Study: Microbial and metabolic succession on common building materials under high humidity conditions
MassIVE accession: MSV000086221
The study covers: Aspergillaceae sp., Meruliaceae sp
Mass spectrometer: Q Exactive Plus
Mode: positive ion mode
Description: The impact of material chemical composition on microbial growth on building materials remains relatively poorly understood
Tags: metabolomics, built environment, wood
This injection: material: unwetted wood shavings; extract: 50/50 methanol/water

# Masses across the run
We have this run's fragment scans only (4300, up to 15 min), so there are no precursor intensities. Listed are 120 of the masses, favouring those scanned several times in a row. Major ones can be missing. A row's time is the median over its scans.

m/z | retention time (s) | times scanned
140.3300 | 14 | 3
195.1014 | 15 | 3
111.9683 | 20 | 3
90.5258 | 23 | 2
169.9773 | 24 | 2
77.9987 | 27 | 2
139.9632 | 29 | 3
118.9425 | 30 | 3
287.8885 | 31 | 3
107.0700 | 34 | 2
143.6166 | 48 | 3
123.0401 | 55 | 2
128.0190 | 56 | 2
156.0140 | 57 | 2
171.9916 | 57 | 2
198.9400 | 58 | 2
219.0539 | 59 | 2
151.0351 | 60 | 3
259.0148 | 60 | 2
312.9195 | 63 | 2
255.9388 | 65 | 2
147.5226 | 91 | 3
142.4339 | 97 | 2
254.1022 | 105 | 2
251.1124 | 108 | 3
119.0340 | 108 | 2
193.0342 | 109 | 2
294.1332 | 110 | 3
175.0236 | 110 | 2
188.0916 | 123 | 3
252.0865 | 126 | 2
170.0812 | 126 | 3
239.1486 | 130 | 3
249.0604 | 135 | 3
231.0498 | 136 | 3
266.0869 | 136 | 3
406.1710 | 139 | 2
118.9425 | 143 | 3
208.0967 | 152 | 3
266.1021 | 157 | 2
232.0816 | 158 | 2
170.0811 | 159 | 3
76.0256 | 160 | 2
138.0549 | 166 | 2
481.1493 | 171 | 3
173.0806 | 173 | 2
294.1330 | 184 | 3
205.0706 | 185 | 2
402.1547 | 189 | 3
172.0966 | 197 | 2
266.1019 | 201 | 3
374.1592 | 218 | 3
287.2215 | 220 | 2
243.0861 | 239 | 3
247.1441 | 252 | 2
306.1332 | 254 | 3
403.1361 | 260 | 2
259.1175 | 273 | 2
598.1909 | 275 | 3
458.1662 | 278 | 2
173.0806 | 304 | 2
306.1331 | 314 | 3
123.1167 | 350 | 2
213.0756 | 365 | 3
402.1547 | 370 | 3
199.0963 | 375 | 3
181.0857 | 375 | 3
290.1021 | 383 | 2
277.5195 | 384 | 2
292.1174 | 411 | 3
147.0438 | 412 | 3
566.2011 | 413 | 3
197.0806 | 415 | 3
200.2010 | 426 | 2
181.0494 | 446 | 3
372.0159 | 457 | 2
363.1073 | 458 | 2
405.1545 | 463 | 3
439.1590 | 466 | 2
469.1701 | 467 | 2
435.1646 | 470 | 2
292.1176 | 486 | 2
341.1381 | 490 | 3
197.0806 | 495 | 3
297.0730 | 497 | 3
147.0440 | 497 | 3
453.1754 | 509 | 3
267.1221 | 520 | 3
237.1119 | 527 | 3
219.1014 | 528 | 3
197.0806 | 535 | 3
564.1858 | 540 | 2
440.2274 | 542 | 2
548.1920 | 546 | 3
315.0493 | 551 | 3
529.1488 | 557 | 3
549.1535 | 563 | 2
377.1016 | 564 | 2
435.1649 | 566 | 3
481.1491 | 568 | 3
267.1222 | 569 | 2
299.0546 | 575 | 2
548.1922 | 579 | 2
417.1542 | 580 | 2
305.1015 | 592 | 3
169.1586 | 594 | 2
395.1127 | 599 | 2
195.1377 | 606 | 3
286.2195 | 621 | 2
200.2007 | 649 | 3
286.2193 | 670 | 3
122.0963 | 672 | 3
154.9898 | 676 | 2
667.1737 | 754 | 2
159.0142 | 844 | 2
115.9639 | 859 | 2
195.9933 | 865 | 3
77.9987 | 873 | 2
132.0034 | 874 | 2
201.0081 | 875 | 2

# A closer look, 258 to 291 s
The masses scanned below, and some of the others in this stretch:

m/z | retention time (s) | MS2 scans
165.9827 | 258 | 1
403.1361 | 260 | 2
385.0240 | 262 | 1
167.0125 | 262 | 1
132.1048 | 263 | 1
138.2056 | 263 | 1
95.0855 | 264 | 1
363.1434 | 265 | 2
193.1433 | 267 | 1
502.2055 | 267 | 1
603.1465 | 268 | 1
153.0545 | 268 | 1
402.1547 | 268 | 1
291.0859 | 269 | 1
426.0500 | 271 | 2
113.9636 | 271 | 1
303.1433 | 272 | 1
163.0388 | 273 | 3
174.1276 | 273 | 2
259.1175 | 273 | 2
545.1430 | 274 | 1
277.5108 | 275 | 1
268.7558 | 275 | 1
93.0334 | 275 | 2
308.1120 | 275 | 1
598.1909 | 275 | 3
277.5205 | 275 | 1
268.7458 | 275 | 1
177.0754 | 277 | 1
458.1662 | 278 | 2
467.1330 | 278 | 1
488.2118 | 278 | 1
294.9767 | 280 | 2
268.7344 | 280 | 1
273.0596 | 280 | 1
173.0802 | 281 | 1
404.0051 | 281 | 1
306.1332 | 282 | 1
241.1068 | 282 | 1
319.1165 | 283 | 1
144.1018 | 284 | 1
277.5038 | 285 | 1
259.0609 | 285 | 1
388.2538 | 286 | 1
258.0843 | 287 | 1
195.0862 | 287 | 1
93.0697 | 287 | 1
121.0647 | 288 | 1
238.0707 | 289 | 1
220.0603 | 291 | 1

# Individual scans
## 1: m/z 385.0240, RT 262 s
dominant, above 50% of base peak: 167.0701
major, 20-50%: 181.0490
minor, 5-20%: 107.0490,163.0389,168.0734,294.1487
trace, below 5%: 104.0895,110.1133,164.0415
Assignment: Small ions: 167.0701 C9H11O3+, 107.0490 C7H7O+. No confident formula. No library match.

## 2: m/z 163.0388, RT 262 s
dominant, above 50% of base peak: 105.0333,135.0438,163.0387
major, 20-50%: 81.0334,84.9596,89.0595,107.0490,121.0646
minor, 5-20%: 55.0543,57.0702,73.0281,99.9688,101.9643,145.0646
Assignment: The ion is C9H7O3+.
Peaks: 163.0387 = precursor; 135.0438 = C8H7O2+ (loss of CO); 107.0490 = C7H7O+ (loss of C2O2); 105.0333 = C7H5O+ (loss of C2H2O2); 81.0334 = C5H5O+ (loss of C4H2O2)

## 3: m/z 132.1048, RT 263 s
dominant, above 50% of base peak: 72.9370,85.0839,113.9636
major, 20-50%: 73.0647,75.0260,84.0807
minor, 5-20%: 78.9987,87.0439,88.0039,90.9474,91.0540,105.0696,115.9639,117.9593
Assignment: Likely formula C6H13NO2 ([M+H]+, ion C6H14NO2+). Much of the strong signal is not assigned to this ion.

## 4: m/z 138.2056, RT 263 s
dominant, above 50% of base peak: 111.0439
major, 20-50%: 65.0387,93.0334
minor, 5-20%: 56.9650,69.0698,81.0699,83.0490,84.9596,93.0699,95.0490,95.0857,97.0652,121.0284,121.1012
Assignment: No confident formula. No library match.

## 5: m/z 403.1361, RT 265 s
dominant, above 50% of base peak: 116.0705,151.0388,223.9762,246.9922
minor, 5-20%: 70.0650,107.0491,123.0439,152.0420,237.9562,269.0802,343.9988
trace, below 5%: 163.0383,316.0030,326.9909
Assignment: Small ions: 123.0439 C7H7O2+, 116.0705 C5H10NO2+, 107.0491 C7H7O+, 70.0650 C4H8N+. No confident formula. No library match.

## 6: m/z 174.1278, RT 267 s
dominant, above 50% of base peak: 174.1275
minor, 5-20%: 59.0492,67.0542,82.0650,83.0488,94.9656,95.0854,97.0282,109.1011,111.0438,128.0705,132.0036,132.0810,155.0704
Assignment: Best ion formula, uncertain: C12H16N+.

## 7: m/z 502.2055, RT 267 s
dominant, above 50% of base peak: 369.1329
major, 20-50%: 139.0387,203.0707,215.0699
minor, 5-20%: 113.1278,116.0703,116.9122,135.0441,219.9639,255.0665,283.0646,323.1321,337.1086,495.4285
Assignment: Small ions: 139.0387 C7H7O3+, 116.0703 C5H10NO2+. No confident formula. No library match.

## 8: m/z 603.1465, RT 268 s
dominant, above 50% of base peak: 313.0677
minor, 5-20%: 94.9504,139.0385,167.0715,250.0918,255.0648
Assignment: Best ion formula, uncertain: C30H28NaO12+.
Peaks: 313.0677 = C15H14NaO6+; 255.0648 = C15H11O4+; 139.0385 = C7H7O3+

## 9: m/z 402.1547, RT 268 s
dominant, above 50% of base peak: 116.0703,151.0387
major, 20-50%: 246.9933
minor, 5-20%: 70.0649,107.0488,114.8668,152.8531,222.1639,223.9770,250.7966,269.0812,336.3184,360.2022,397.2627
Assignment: Small ions: 116.0703 C5H10NO2+, 107.0488 C7H7O+, 70.0649 C4H8N+. No confident formula. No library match.

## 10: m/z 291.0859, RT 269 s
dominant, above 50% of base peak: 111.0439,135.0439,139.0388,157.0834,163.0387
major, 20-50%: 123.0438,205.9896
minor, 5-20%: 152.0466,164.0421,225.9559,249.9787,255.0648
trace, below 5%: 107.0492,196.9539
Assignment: Likely formula C15H14O6 ([M+H]+, ion C15H15O6+).
Peaks: 255.0648 = C15H11O4+ (loss of 2 H2O); 163.0387 = C9H7O3+; 152.0466 = C8H8O3+•; 139.0388 = C7H7O3+; 135.0439 = C8H7O2+; 123.0438 = C7H7O2+; 111.0439 = C6H7O2+; 107.0492 = C7H7O+

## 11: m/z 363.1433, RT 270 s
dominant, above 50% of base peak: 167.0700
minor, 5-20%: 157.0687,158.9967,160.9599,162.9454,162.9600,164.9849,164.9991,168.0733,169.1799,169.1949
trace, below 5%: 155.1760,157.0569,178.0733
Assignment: Best ion formula, uncertain: C19H23O7+.
Peaks: 167.0700 = C9H11O3+

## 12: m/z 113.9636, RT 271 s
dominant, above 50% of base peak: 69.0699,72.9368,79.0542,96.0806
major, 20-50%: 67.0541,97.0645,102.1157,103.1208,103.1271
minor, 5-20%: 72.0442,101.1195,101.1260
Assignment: No confident formula. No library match.

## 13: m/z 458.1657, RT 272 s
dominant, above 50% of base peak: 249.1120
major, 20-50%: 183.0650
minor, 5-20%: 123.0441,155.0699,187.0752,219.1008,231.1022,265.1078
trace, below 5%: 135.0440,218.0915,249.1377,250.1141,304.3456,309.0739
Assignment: Likely formula C20H24O11 ([M+NH4]+, ion C20H28NO11+).
Peaks: 249.1120 = C14H17O4+; 231.1022 = C14H15O3+; 219.1008 = C13H15O3+; 187.0752 = C12H11O2+; 183.0650 = C9H11O4+; 155.0699 = C8H11O3+; 123.0441 = C7H7O2+

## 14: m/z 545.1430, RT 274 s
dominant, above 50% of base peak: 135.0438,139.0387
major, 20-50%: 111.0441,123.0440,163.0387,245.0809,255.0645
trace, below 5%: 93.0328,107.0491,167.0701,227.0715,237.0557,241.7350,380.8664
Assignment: Best ion formula, uncertain: C30H25O10+.
Peaks: 255.0645 = C15H11O4+; 245.0809 = C14H13O4+; 163.0387 = C9H7O3+; 139.0387 = C7H7O3+; 135.0438 = C8H7O2+; 123.0440 = C7H7O2+; 111.0441 = C6H7O2+; 107.0491 = C7H7O+

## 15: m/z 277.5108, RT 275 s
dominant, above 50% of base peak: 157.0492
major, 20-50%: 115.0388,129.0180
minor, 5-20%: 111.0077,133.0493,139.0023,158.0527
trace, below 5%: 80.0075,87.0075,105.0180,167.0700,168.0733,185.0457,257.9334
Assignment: No confident formula. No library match.

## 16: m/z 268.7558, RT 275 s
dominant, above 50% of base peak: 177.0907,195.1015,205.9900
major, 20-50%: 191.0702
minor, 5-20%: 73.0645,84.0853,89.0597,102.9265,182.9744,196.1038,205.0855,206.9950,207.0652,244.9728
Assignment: No confident formula. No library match.

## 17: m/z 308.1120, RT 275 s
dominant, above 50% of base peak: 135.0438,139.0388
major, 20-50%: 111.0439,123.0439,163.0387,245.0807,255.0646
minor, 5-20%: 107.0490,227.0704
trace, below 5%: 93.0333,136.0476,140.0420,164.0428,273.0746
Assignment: Likely formula C15H14O6 ([M+NH4]+, ion C15H18NO6+).
Ranked candidates for C15H14O6 [M+NH4]+: O=C(O)C(Cc1ccc(O)c(O)c1)c1ccc(O)c(O)c1 (in silico): 12%; 3,4,2',4',alpha-Pentahydroxydihydrochalcone, O=C(c1ccc(O)cc1O)C(O)Cc1ccc(O)c(O)c1: 3%; 2-(3,4-dihydroxyphenyl)-3,4-dihydro-2H-chromene-3,4,8-triol, Oc1ccc(C2Oc3c(O)cccc3C(O)C2O)cc1O: 3%; something else: 82%
Peaks: 255.0646 = C15H11O4+ (loss of 2 H2O + NH3); 245.0807 = C14H13O4+ (loss of CH5NO2); 227.0704 = C14H11O3+; 163.0387 = C9H7O3+; 139.0388 = C7H7O3+; 135.0438 = C8H7O2+; 123.0439 = C7H7O2+; 111.0439 = C6H7O2+; 107.0490 = C7H7O+; 93.0333 = C6H5O+

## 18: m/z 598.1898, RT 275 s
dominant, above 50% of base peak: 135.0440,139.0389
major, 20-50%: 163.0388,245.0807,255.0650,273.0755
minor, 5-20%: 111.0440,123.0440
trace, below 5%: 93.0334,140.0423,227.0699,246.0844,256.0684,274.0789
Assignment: Elutes with scan 17, and together they fit one molecule, C15H14O6, as [M+NH4]+ there and [2M+NH4]+ here. The ion is then C30H32NO12+.
Peaks: 273.0755 = C15H13O5+; 255.0650 = C15H11O4+; 245.0807 = C14H13O4+; 163.0388 = C9H7O3+; 139.0389 = C7H7O3+; 135.0440 = C8H7O2+; 123.0440 = C7H7O2+; 111.0440 = C6H7O2+

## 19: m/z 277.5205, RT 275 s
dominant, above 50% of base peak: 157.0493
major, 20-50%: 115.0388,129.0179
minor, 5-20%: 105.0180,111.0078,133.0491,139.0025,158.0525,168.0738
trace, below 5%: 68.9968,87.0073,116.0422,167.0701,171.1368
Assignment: No confident formula. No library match.

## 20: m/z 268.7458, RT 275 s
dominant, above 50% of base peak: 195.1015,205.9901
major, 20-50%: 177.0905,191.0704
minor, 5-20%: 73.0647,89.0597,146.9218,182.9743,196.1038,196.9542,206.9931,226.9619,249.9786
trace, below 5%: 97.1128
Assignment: No confident formula. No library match.

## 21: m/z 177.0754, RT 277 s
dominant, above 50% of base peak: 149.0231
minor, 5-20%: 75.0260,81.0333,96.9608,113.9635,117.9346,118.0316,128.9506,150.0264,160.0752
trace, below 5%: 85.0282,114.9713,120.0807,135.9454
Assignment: Best ion formula, uncertain: C7H13O5+. Much of the strong signal is not assigned to this ion.

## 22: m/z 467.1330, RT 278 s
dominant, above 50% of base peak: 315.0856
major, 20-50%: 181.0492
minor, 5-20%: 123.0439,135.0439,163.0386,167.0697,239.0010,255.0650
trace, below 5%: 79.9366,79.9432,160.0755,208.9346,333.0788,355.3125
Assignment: Best ion formula, uncertain: C25H23O9+.
Peaks: 315.0856 = C17H15O6+; 255.0650 = C15H11O4+; 181.0492 = C9H9O4+; 167.0697 = C9H11O3+; 163.0386 = C9H7O3+; 135.0439 = C8H7O2+; 123.0439 = C7H7O2+

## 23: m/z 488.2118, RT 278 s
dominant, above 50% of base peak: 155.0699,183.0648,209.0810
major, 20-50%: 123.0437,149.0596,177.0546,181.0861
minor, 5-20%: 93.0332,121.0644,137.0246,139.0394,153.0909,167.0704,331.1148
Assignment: Likely formula C22H30O11 ([M+NH4]+, ion C22H34NO11+).
Ranked candidates for C22H30O11 [M+NH4]+: COc1cc(C(O)C(CO)Oc2c(OC)cc(C(O)C(O)CO)cc2OC)cc(OC)c1O (in silico): 16%; something else: 84%
Peaks: 209.0810 = C11H13O4+; 183.0648 = C9H11O4+; 181.0861 = C10H13O3+; 177.0546 = C10H9O3+; 167.0704 = C9H11O3+; 155.0699 = C8H11O3+; 153.0909 = C9H13O2+; 149.0596 = C9H9O2+; 139.0394 = C7H7O3+; 123.0437 = C7H7O2+; 121.0644 = C8H9O+; 93.0332 = C6H5O+

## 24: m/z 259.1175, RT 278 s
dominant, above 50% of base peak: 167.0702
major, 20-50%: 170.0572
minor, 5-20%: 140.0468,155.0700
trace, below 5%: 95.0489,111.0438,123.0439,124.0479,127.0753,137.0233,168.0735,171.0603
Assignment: Likely formula C12H18O6 ([M+H]+, ion C12H19O6+).
Peaks: 170.0572 = C8H10O4+•; 167.0702 = C9H11O3+ (loss of C3H8O3); 155.0700 = C8H11O3+; 123.0439 = C7H7O2+

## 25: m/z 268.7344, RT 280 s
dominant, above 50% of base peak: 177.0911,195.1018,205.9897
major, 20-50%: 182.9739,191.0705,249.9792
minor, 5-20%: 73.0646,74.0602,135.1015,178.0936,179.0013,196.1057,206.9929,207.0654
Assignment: No confident formula. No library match.

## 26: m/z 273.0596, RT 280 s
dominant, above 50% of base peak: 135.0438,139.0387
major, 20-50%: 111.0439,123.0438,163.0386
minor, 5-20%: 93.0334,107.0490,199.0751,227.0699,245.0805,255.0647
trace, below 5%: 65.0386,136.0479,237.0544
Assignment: Small ions: 139.0387 C7H7O3+, 123.0438 C7H7O2+, 111.0439 C6H7O2+, 107.0490 C7H7O+, 93.0334 C6H5O+. Ranked ion formulas (unconfirmed): C11H13O8+, score 0.31. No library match.

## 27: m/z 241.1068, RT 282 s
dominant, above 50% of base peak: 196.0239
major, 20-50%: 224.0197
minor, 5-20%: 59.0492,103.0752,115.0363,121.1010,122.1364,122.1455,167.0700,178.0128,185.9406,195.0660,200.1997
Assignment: The ion is C12H17O5+. Another ion of the same compound would help confirm this. Much of the strong signal is not assigned to this ion.

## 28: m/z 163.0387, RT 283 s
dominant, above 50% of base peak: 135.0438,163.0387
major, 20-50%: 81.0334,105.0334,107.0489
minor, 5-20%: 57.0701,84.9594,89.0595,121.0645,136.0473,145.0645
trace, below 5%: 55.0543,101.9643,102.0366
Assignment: The ion is C9H7O3+.
Peaks: 163.0387 = precursor; 135.0438 = C8H7O2+ (loss of CO); 107.0489 = C7H7O+ (loss of C2O2); 105.0334 = C7H5O+ (loss of C2H2O2); 81.0334 = C5H5O+ (loss of C4H2O2)

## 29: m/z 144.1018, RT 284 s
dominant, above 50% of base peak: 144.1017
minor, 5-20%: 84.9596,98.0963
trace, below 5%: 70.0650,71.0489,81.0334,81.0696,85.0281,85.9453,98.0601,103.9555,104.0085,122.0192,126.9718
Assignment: The ion is C7H14NO2+.

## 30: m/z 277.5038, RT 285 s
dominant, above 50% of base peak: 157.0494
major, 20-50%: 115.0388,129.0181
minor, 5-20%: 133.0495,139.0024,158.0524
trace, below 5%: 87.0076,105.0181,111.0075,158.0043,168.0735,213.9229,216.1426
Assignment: No confident formula. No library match.

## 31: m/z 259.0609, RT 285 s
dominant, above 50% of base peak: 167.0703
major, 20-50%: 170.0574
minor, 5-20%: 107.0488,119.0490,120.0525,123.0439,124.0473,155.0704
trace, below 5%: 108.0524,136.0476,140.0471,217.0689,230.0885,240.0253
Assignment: Small ions: 123.0439 C7H7O2+, 107.0488 C7H7O+. No confident formula. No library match.

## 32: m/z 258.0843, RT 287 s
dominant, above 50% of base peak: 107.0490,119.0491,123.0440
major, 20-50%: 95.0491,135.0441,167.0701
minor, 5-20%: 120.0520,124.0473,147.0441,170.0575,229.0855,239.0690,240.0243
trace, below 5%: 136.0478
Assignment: Small ions: 123.0440 C7H7O2+, 107.0490 C7H7O+, 95.0491 C6H7O+. No confident formula. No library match.

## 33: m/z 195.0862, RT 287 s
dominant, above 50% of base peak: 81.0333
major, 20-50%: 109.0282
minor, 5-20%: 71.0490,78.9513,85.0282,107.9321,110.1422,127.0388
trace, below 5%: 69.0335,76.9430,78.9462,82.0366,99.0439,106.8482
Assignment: [M+H]+ of C7H14O6. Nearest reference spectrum Quebrachitol, COC1C(O)C(O)C(O)C(O)C1O; the fit is partial, so an isomer is as likely.
Peaks: 127.0388 = C6H7O3+; 109.0282 = C6H5O2+; 99.0439 = C5H7O2+; 85.0282 = C4H5O2+; 81.0333 = C5H5O+; 71.0490 = C4H7O+; 69.0335 = C4H5O+

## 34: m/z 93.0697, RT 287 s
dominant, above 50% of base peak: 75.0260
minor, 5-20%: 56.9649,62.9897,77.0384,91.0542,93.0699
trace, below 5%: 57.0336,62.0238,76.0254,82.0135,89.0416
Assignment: The ion is C7H9+. Much of the strong signal is not assigned to this ion.

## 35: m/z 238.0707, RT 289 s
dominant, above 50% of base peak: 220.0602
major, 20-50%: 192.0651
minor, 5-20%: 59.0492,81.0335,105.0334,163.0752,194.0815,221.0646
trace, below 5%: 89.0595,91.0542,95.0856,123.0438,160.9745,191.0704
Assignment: Likely formula C11H11NO5 ([M+H]+, ion C11H12NO5+).
Peaks: 220.0602 = C11H10NO4+ (loss of H2O); 194.0815 = C10H12NO3+ (loss of CO2); 192.0651 = C10H10NO3+ (loss of CH2O2); 163.0752 = C10H11O2+ (loss of CHNO3); 105.0334 = C7H5O+; 81.0335 = C5H5O+; 59.0492 = C3H7O+

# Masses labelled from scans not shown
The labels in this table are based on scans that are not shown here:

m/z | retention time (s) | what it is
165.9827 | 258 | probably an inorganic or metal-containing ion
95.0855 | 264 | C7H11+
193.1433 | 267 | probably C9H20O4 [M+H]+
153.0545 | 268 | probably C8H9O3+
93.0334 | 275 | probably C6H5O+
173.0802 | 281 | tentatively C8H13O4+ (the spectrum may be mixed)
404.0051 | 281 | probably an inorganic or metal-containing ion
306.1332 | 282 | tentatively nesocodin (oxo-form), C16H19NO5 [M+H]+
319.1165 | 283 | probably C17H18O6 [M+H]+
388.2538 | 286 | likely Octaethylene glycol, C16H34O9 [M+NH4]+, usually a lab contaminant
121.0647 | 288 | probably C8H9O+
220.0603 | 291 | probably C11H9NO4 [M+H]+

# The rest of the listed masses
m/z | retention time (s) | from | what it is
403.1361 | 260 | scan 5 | unassigned
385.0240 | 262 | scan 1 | unassigned
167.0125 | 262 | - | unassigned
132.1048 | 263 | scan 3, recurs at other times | probably C6H13NO2 [M+H]+ (the spectrum may be mixed) (perhaps background, or a peak's tail)
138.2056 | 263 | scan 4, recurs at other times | unassigned (perhaps background, or a peak's tail)
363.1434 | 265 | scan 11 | tentatively C19H23O7+
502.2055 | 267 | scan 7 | unassigned
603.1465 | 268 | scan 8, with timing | probably [2M+Na]+ of the molecule that gives 291.0859 (C15H14O6)
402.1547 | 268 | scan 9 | unassigned
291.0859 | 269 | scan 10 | probably C15H14O6 [M+H]+
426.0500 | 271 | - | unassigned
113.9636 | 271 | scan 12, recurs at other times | unassigned (perhaps background, or a peak's tail)
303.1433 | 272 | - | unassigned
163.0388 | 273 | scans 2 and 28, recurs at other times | C9H7O3+ (perhaps background, or a peak's tail)
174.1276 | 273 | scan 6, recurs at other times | tentatively C12H16N+ (perhaps background, or a peak's tail)
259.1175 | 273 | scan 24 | probably C12H18O6 [M+H]+
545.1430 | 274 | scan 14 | tentatively C30H25O10+
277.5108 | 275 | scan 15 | unassigned
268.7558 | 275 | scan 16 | unassigned
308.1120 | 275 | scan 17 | probably C15H14O6 [M+NH4]+
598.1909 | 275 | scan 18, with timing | probably [2M+NH4]+ of the molecule that gives 308.1120 (C15H14O6)
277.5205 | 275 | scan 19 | unassigned
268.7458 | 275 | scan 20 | unassigned
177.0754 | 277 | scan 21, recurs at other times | tentatively C7H13O5+ (the spectrum may be mixed) (perhaps background, or a peak's tail)
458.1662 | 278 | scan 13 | probably C20H24O11 [M+NH4]+
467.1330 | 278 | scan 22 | tentatively C25H23O9+
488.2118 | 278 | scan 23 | probably C22H30O11 [M+NH4]+
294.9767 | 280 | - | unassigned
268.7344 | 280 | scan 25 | unassigned
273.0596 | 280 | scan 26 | unassigned
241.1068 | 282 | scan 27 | probably C12H17O5+ (the spectrum may be mixed)
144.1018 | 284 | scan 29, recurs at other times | probably C7H14NO2+ (perhaps background, or a peak's tail)
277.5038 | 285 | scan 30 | unassigned
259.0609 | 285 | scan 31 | unassigned
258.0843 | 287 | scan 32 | unassigned
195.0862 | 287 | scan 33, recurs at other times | tentatively Quebrachitol or an isomer, C7H14O6 [M+H]+ (perhaps background, or a peak's tail)
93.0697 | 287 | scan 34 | probably C7H9+ (the spectrum may be mixed)
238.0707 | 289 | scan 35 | probably C11H11NO5 [M+H]+

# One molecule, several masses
- At 269 s, 2 masses probably come from one molecule, C15H14O6: 291.0859 [M+H]+ and 603.1465 [2M+Na]+.
- At 275 s, 2 masses probably come from one molecule, C15H14O6: 308.1120 [M+NH4]+ and 598.1909 [2M+NH4]+.